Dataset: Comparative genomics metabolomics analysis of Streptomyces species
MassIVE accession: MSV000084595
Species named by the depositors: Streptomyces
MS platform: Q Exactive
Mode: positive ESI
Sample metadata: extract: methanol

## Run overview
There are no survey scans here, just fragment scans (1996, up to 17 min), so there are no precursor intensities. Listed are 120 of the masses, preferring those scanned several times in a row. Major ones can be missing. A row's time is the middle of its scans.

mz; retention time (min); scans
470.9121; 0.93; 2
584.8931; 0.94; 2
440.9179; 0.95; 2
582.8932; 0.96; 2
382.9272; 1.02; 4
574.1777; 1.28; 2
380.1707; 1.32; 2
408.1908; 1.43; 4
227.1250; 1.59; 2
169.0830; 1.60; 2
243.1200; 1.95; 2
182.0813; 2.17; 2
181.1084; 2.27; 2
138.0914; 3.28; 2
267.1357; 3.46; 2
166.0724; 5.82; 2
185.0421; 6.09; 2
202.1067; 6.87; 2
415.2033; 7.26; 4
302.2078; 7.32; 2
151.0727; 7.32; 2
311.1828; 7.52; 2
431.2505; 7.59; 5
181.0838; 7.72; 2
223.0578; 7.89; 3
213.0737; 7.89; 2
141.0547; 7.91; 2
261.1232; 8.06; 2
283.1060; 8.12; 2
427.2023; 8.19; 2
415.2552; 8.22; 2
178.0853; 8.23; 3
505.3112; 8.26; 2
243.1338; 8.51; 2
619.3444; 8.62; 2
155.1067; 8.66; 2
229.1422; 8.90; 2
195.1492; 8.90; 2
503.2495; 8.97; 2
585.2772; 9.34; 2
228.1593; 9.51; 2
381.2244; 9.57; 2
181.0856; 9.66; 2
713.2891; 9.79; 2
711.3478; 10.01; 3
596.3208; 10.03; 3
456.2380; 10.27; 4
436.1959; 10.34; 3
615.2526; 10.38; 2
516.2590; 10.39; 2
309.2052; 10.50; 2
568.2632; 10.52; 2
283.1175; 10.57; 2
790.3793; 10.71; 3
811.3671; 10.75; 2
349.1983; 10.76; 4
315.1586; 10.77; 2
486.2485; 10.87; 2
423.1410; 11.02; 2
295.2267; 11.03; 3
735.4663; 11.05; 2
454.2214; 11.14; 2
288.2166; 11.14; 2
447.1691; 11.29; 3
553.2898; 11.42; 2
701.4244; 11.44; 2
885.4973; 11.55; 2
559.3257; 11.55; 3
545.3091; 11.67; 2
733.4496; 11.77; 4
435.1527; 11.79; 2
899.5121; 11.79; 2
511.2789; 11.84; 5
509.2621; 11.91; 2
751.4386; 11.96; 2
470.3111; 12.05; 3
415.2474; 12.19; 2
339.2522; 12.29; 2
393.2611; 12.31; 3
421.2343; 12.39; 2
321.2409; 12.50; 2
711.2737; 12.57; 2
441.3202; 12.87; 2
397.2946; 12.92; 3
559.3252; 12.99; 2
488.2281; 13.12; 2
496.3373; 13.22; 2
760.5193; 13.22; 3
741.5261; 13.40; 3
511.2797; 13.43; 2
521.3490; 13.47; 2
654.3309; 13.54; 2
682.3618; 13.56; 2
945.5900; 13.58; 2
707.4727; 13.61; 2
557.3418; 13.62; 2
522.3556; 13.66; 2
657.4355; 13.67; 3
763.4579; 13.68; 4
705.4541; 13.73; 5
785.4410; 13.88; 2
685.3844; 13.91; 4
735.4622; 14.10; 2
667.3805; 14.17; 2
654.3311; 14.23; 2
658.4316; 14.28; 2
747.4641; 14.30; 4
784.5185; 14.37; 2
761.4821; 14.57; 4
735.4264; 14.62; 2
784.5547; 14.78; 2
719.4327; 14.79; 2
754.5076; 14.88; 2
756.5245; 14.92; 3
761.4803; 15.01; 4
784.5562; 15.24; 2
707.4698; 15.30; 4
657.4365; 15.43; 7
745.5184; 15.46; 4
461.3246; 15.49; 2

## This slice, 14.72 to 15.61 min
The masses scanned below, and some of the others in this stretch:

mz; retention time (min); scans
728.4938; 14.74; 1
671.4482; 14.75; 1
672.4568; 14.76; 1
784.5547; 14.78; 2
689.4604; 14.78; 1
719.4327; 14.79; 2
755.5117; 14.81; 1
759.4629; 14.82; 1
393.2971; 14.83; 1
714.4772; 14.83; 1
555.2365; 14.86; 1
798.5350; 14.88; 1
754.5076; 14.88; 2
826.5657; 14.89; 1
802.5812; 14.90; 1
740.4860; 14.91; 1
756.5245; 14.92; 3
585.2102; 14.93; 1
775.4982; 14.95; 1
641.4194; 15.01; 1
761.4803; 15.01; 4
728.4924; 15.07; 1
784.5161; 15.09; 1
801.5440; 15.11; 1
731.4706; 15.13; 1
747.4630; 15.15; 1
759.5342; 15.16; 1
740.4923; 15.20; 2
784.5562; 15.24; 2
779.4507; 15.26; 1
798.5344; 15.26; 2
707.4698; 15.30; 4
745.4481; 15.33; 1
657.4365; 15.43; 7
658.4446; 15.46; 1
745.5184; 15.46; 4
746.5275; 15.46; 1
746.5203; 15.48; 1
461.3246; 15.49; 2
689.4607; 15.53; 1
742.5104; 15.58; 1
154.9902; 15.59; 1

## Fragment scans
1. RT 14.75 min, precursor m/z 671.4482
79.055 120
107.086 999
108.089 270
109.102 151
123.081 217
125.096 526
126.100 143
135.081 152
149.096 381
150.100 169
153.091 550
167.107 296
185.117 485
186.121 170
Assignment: By mass alone: 149.096 C10H13O+, 135.081 C9H11O+, 125.096 C8H13O+, 123.081 C8H11O+, 109.102 C8H13+, 107.086 C8H11+, 79.055 C6H7+. Tentative formulas, best first: C35H63N2O10+ 0.28.

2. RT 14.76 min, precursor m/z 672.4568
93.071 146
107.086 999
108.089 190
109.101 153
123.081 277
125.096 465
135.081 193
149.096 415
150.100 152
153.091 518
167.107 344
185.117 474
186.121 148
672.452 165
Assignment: By mass alone: 149.096 C10H13O+, 135.081 C9H11O+, 125.096 C8H13O+, 123.081 C8H11O+, 109.101 C8H13+, 107.086 C8H11+, 93.071 C7H9+. Tentative formulas, best first: C38H62N3O7+ 0.12.

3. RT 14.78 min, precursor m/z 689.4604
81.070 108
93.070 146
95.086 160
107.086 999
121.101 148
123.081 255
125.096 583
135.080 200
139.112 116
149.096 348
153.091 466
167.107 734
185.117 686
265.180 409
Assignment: Likely formula C40H64O9 ([M+H]+, ion C40H65O9+).
Fragment ions: 265.180 C16H25O3+ | 185.117 C10H17O3+ | 167.107 C10H15O2+ | 153.091 C9H13O2+ | 149.096 C10H13O+ | 139.112 C9H15O+ | 135.080 C9H11O+ | 125.096 C8H13O+ | 123.081 C8H11O+ | 121.101 C9H13+ | 107.086 C8H11+ | 95.086 C7H11+ | 93.070 C7H9+ | 81.070 C6H9+

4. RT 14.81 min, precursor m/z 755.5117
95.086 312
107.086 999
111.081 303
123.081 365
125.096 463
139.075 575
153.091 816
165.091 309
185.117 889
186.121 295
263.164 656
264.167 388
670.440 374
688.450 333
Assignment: Likely formula C41H68O11 ([M+NH4]+, ion C41H72NO11+). The selected precursor is its M+1 isotope peak.

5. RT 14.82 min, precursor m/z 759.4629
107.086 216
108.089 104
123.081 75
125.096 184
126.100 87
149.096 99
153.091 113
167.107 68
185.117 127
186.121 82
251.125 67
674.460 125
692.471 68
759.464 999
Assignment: Likely formula C41H68O11 ([M+Na]+, ion C41H68NaO11+). Another ion of the same compound would help confirm this.
Fragment ions: 759.464 C41H68NaO11+ (precursor) | 674.460 C36H66O11+• | 251.125 C12H20NaO4+ | 185.117 C10H17O3+ | 167.107 C10H15O2+ | 153.091 C9H13O2+ | 149.096 C10H13O+ | 125.096 C8H13O+ | 123.081 C8H11O+ | 107.086 C8H11+

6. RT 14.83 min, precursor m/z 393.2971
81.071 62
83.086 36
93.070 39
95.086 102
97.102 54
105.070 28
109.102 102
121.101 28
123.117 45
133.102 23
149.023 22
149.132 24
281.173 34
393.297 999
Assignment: [M+Na]+ of C22H42O4; best candidate, uncertain: Di(2-ethylhexyl) adipate, CCCCC(CC)COC(=O)CCCCC(=O)OCC(CC)CCCC. Another ion of the same compound would help confirm this.
Fragment ions: 393.297 C22H42NaO4+ (precursor) | 281.173 C14H26NaO4+ | 149.132 C11H17+ | 133.102 C10H13+ | 123.117 C9H15+ | 121.101 C9H13+ | 109.102 C8H13+ | 105.070 C8H9+ | 97.102 C7H13+ | 95.086 C7H11+ | 93.070 C7H9+ | 83.086 C6H11+ | 81.071 C6H9+

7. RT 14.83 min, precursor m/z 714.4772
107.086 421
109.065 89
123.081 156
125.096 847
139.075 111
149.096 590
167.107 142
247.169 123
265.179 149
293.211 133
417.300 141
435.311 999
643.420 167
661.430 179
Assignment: Likely formula C38H64O11 ([M+NH4]+, ion C38H68NO11+).
Fragment ions: 661.430 C38H61O9+ (2 H2O + NH3 lost) | 643.420 C38H59O8+ | 435.311 C26H43O5+ | 417.300 C26H41O4+ | 265.179 C16H25O3+ | 247.169 C16H23O2+ | 167.107 C10H15O2+ | 149.096 C10H13O+ | 139.075 C8H11O2+ | 125.096 C8H13O+ | 123.081 C8H11O+ | 109.065 C7H9O+ | 107.086 C8H11+

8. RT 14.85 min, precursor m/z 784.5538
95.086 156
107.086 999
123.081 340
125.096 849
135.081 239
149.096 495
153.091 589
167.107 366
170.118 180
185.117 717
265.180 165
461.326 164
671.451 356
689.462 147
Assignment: Likely formula C43H74O11 ([M+NH4]+, ion C43H78NO11+).
Fragment ions: 689.462 C40H65O9+ | 671.451 C40H63O8+ | 461.326 C28H45O5+ | 265.180 C16H25O3+ | 185.117 C10H17O3+ | 170.118 C9H16NO2+ | 167.107 C10H15O2+ | 153.091 C9H13O2+ | 149.096 C10H13O+ | 135.081 C9H11O+ | 125.096 C8H13O+ | 123.081 C8H11O+ | 107.086 C8H11+ | 95.086 C7H11+

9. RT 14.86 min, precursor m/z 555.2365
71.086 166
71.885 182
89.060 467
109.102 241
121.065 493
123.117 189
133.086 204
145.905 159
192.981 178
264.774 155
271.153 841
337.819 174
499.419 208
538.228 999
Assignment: Best ion formula, uncertain: C33H32N4NaO3+. Another ion of the same compound would help confirm this.
Fragment ions: 271.153 C13H20N4NaO+ | 123.117 C9H15+ | 121.065 C8H9O+ | 109.102 C8H13+ | 71.086 C5H11+

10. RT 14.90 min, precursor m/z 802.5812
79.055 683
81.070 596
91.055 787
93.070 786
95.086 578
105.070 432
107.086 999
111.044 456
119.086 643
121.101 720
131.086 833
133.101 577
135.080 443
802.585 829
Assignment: By mass alone: 135.080 C9H11O+, 133.101 C10H13+, 131.086 C10H11+, 121.101 C9H13+, 119.086 C9H11+, 111.044 C6H7O2+, 107.086 C8H11+, 105.070 C8H9+, 95.086 C7H11+, 93.070 C7H9+, 91.055 C7H7+, 81.070 C6H9+, 79.055 C6H7+. Often a marker: 91.055 (benzyl or tropylium); isomers are possible.

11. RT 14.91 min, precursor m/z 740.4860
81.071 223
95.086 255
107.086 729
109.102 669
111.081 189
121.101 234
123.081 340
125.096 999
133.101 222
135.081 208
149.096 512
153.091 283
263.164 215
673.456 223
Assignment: Tentative formulas, best first: C40H71NO9P+ 0.77. Top candidate: [M+H]+ of C40H70NO9P. If C40H71NO9P+: peaks explained: 263.164 C16H23O3+, 153.091 C9H13O2+, 149.096 C10H13O+, 135.081 C9H11O+, 133.101 C10H13+, 125.096 C8H13O+, 123.081 C8H11O+, 121.101 C9H13+, 111.081 C7H11O+, 109.102 C8H13+, 107.086 C8H11+, 95.086 C7H11+, 81.071 C6H9+.

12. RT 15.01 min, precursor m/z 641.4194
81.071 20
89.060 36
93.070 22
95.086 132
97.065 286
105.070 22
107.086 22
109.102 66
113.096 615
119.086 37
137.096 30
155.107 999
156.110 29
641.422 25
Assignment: [M+H]+ of C42H56O5; best candidate, uncertain: Crassostreaxanthin A acetate, CC(=O)CC1CC(C)C(C)(CC(=O)C(C)=CC=CC(C)=CC=CC=C(C)C=CC=C(C)C#CC2=C(C)CC(OC(C)=O)CC2(C)C)O1.
Fragment ions: 641.422 C42H57O5+ (precursor) | 155.107 C9H15O2+ | 113.096 C7H13O+ | 109.102 C8H13+ | 97.065 C6H9O+ | 95.086 C7H11+
Structure candidates for C42H56O5 [M+H]+, most likely first: Crassostreaxanthin A acetate, CC(=O)CC1CC(C)C(C)(CC(=O)C(C)=CC=CC(C)=CC=CC=C(C)C=CC=C(C)C#CC2=C(C)CC(OC(C)=O)CC2(C)C)O1 (0.51) | something else (0.49)

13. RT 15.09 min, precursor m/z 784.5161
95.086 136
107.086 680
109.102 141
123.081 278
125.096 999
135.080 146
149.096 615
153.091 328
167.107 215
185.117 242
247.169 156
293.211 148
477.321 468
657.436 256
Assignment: By mass alone: 149.096 C10H13O+, 135.080 C9H11O+, 125.096 C8H13O+, 123.081 C8H11O+, 109.102 C8H13+, 107.086 C8H11+, 95.086 C7H11+.

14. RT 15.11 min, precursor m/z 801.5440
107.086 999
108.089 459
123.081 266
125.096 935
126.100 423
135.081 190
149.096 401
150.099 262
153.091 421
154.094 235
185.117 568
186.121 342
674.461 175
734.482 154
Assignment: Best ion formula, uncertain: C42H77N2O12+. Another ion of the same compound would help confirm this.
Fragment ions: 674.461 C36H66O11+• | 185.117 C10H17O3+ | 153.091 C9H13O2+ | 149.096 C10H13O+ | 135.081 C9H11O+ | 125.096 C8H13O+ | 123.081 C8H11O+ | 107.086 C8H11+

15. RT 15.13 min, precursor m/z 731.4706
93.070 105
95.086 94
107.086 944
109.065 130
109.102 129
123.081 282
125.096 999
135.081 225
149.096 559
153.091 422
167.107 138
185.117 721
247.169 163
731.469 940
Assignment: By mass alone: 149.096 C10H13O+, 135.081 C9H11O+, 125.096 C8H13O+, 123.081 C8H11O+, 109.102 C8H13+, 109.065 C7H9O+, 107.086 C8H11+, 95.086 C7H11+, 93.070 C7H9+. Tentative formulas, best first: C35H72O13P+ 0.36; C40H68NaO10+ 0.18; C42H67O10+ 0.09.

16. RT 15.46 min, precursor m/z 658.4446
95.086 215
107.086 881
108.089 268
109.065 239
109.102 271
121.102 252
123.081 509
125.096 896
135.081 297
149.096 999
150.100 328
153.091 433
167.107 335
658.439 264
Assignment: Tentative formulas, best first: C35H65NO8P+ 0.55. Top candidate: [M+H]+ of C35H64NO8P. If C35H65NO8P+: peaks explained: 167.107 C10H15O2+, 153.091 C9H13O2+, 149.096 C10H13O+, 135.081 C9H11O+, 125.096 C8H13O+, 123.081 C8H11O+, 121.102 C9H13+, 109.102 C8H13+, 109.065 C7H9O+, 107.086 C8H11+, 95.086 C7H11+.

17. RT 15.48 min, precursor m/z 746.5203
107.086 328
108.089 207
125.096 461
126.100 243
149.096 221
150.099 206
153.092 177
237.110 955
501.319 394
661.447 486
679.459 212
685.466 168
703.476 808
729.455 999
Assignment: By mass alone: 153.092 C9H13O2+, 149.096 C10H13O+, 125.096 C8H13O+, 107.086 C8H11+.

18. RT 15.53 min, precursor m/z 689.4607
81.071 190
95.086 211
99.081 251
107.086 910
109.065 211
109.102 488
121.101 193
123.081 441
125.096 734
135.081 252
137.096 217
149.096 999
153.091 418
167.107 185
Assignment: Ion formula C40H65O9+; adduct and structure open.
Fragment ions: 167.107 C10H15O2+ | 153.091 C9H13O2+ | 149.096 C10H13O+ | 137.096 C9H13O+ | 135.081 C9H11O+ | 125.096 C8H13O+ | 123.081 C8H11O+ | 121.101 C9H13+ | 109.102 C8H13+ | 109.065 C7H9O+ | 107.086 C8H11+ | 99.081 C6H11O+ | 95.086 C7H11+ | 81.071 C6H9+
Structure candidates, most likely first: Nigericin, COC1CC(CC2CCC(C)C(C(C)C(=O)O)O2)OC2(OC(C)(C3CCC(C)(C4OC(C5OC(O)(CO)C(C)CC5C)CC4C)O3)CC2C)C1C as [M+H-2H2O]+ (0.29) | COC1CC(CC2CCC(C)C(C(C)C(=O)O)O2)OC2(OC(C)(C3CCC(C)(C4OC(C5OC(C=O)C(C)CC5C)CC4C)O3)CC2C)C1C as [M+H-H2O]+ (0.05) | something else (0.66)

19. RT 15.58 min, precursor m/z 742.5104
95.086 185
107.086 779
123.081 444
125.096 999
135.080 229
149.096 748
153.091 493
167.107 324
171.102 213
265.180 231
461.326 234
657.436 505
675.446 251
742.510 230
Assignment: [M+NH4]+ of C40H68O11; best candidate, uncertain: Nigericin, COC1CC(CC2CCC(C)C(C(C)C(=O)O)O2)OC2(OC(C)(C3CCC(C)(C4OC(C5OC(O)(CO)C(C)CC5C)CC4C)O3)CC2C)C1C.
Fragment ions: 742.510 C40H72NO11+ (precursor) | 675.446 C39H63O9+ | 657.436 C39H61O8+ | 461.326 C28H45O5+ | 265.180 C16H25O3+ | 171.102 C9H15O3+ | 167.107 C10H15O2+ | 153.091 C9H13O2+ | 149.096 C10H13O+ | 135.080 C9H11O+ | 125.096 C8H13O+ | 123.081 C8H11O+ | 107.086 C8H11+ | 95.086 C7H11+
Structure candidates for C40H68O11 [M+NH4]+, most likely first: Nigericin, COC1CC(CC2CCC(C)C(C(C)C(=O)O)O2)OC2(OC(C)(C3CCC(C)(C4OC(C5OC(O)(CO)C(C)CC5C)CC4C)O3)CC2C)C1C (0.53) | Abierixin, COC1CC(CC(O)CCC(C)C=C(C)C(=O)O)OC2(OC(C)(C3CCC(C)(C4OC(C5OC(O)(CO)C(C)CC5C)CC4C)O3)CC2C)C1C (0.12) | CC1CC(C)C(O)(CO)OC1C1CC(C)C(C2(C)CCC(C3(C)CC(C)C4(OC(CC5CCC(C)C(C(C)C(=O)O)O5)CC(CO)C4C)O3)O2)O1 (0.04) | something else (0.31)

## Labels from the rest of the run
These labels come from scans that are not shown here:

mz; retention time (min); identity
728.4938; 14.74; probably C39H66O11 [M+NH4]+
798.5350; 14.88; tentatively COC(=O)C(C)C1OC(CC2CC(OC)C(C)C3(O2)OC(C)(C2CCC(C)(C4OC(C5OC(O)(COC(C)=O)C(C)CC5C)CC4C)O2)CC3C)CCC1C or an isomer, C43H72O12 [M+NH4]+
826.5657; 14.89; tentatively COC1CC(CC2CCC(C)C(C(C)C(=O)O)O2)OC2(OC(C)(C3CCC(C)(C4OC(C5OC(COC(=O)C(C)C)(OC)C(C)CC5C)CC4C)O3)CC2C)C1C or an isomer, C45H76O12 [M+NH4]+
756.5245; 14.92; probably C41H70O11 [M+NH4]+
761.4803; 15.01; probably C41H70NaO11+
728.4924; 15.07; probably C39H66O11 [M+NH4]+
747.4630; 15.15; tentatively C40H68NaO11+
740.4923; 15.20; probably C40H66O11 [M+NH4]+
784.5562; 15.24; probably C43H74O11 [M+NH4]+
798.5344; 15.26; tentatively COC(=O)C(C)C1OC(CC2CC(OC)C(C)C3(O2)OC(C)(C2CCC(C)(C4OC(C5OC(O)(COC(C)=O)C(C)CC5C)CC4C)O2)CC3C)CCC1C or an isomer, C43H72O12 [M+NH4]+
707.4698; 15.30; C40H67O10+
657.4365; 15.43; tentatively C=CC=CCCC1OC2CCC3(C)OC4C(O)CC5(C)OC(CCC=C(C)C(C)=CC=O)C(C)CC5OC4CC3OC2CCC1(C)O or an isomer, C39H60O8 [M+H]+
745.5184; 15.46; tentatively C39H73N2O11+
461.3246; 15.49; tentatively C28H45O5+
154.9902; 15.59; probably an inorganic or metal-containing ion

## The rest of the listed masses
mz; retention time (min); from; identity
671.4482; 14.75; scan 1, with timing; probably [M+H-H2O]+ of the molecule that gives 689.4604 (C40H64O9)
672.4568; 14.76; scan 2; unlabelled
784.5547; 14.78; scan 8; probably C43H74O11 [M+NH4]+
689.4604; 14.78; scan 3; probably C40H64O9 [M+H]+
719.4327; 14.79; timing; probably [M+Na]+ of the molecule that gives 714.4772 (C38H64O11)
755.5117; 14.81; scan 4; perhaps an isotope peak of C41H72NO11+
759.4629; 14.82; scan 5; probably C41H68O11 [M+Na]+
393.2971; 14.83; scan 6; tentatively Di(2-ethylhexyl) adipate, C22H42O4 [M+Na]+, usually a lab contaminant
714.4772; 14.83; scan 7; probably C38H64O11 [M+NH4]+
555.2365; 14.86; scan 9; tentatively C33H32N4NaO3+
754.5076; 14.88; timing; probably [M+NH4]+ of the molecule that gives 759.4629 (C41H68O11)
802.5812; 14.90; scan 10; unlabelled
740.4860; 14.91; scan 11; unlabelled
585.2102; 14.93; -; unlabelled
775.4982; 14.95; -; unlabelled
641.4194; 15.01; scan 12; tentatively Crassostreaxanthin A acetate, C42H56O5 [M+H]+
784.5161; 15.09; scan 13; unlabelled
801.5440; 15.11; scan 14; tentatively C42H77N2O12+
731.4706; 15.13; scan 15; unlabelled
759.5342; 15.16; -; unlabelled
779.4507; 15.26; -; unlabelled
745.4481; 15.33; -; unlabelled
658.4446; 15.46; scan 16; unlabelled
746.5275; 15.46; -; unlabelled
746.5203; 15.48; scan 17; unlabelled
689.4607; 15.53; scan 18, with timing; probably [M+H-2H2O]+ of the molecule that gives 742.5104 (tentatively Nigericin)
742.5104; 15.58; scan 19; tentatively Nigericin, C40H68O11 [M+NH4]+

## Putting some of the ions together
- At 14.78 min, 2 masses probably come from one molecule, C40H64O9: 689.4604 [M+H]+ and 671.4482 [M+H-H2O]+.
- At 14.82 min, 2 masses probably come from one molecule, C41H68O11: 759.4629 [M+Na]+ and 754.5076 [M+NH4]+.
- At 14.83 min, 2 masses probably come from one molecule, C38H64O11: 714.4772 [M+NH4]+ and 719.4327 [M+Na]+.
- At 15.58 min, 2 masses probably come from one molecule, tentatively Nigericin (C40H68O11): 742.5104 [M+NH4]+ and 689.4607 [M+H-2H2O]+.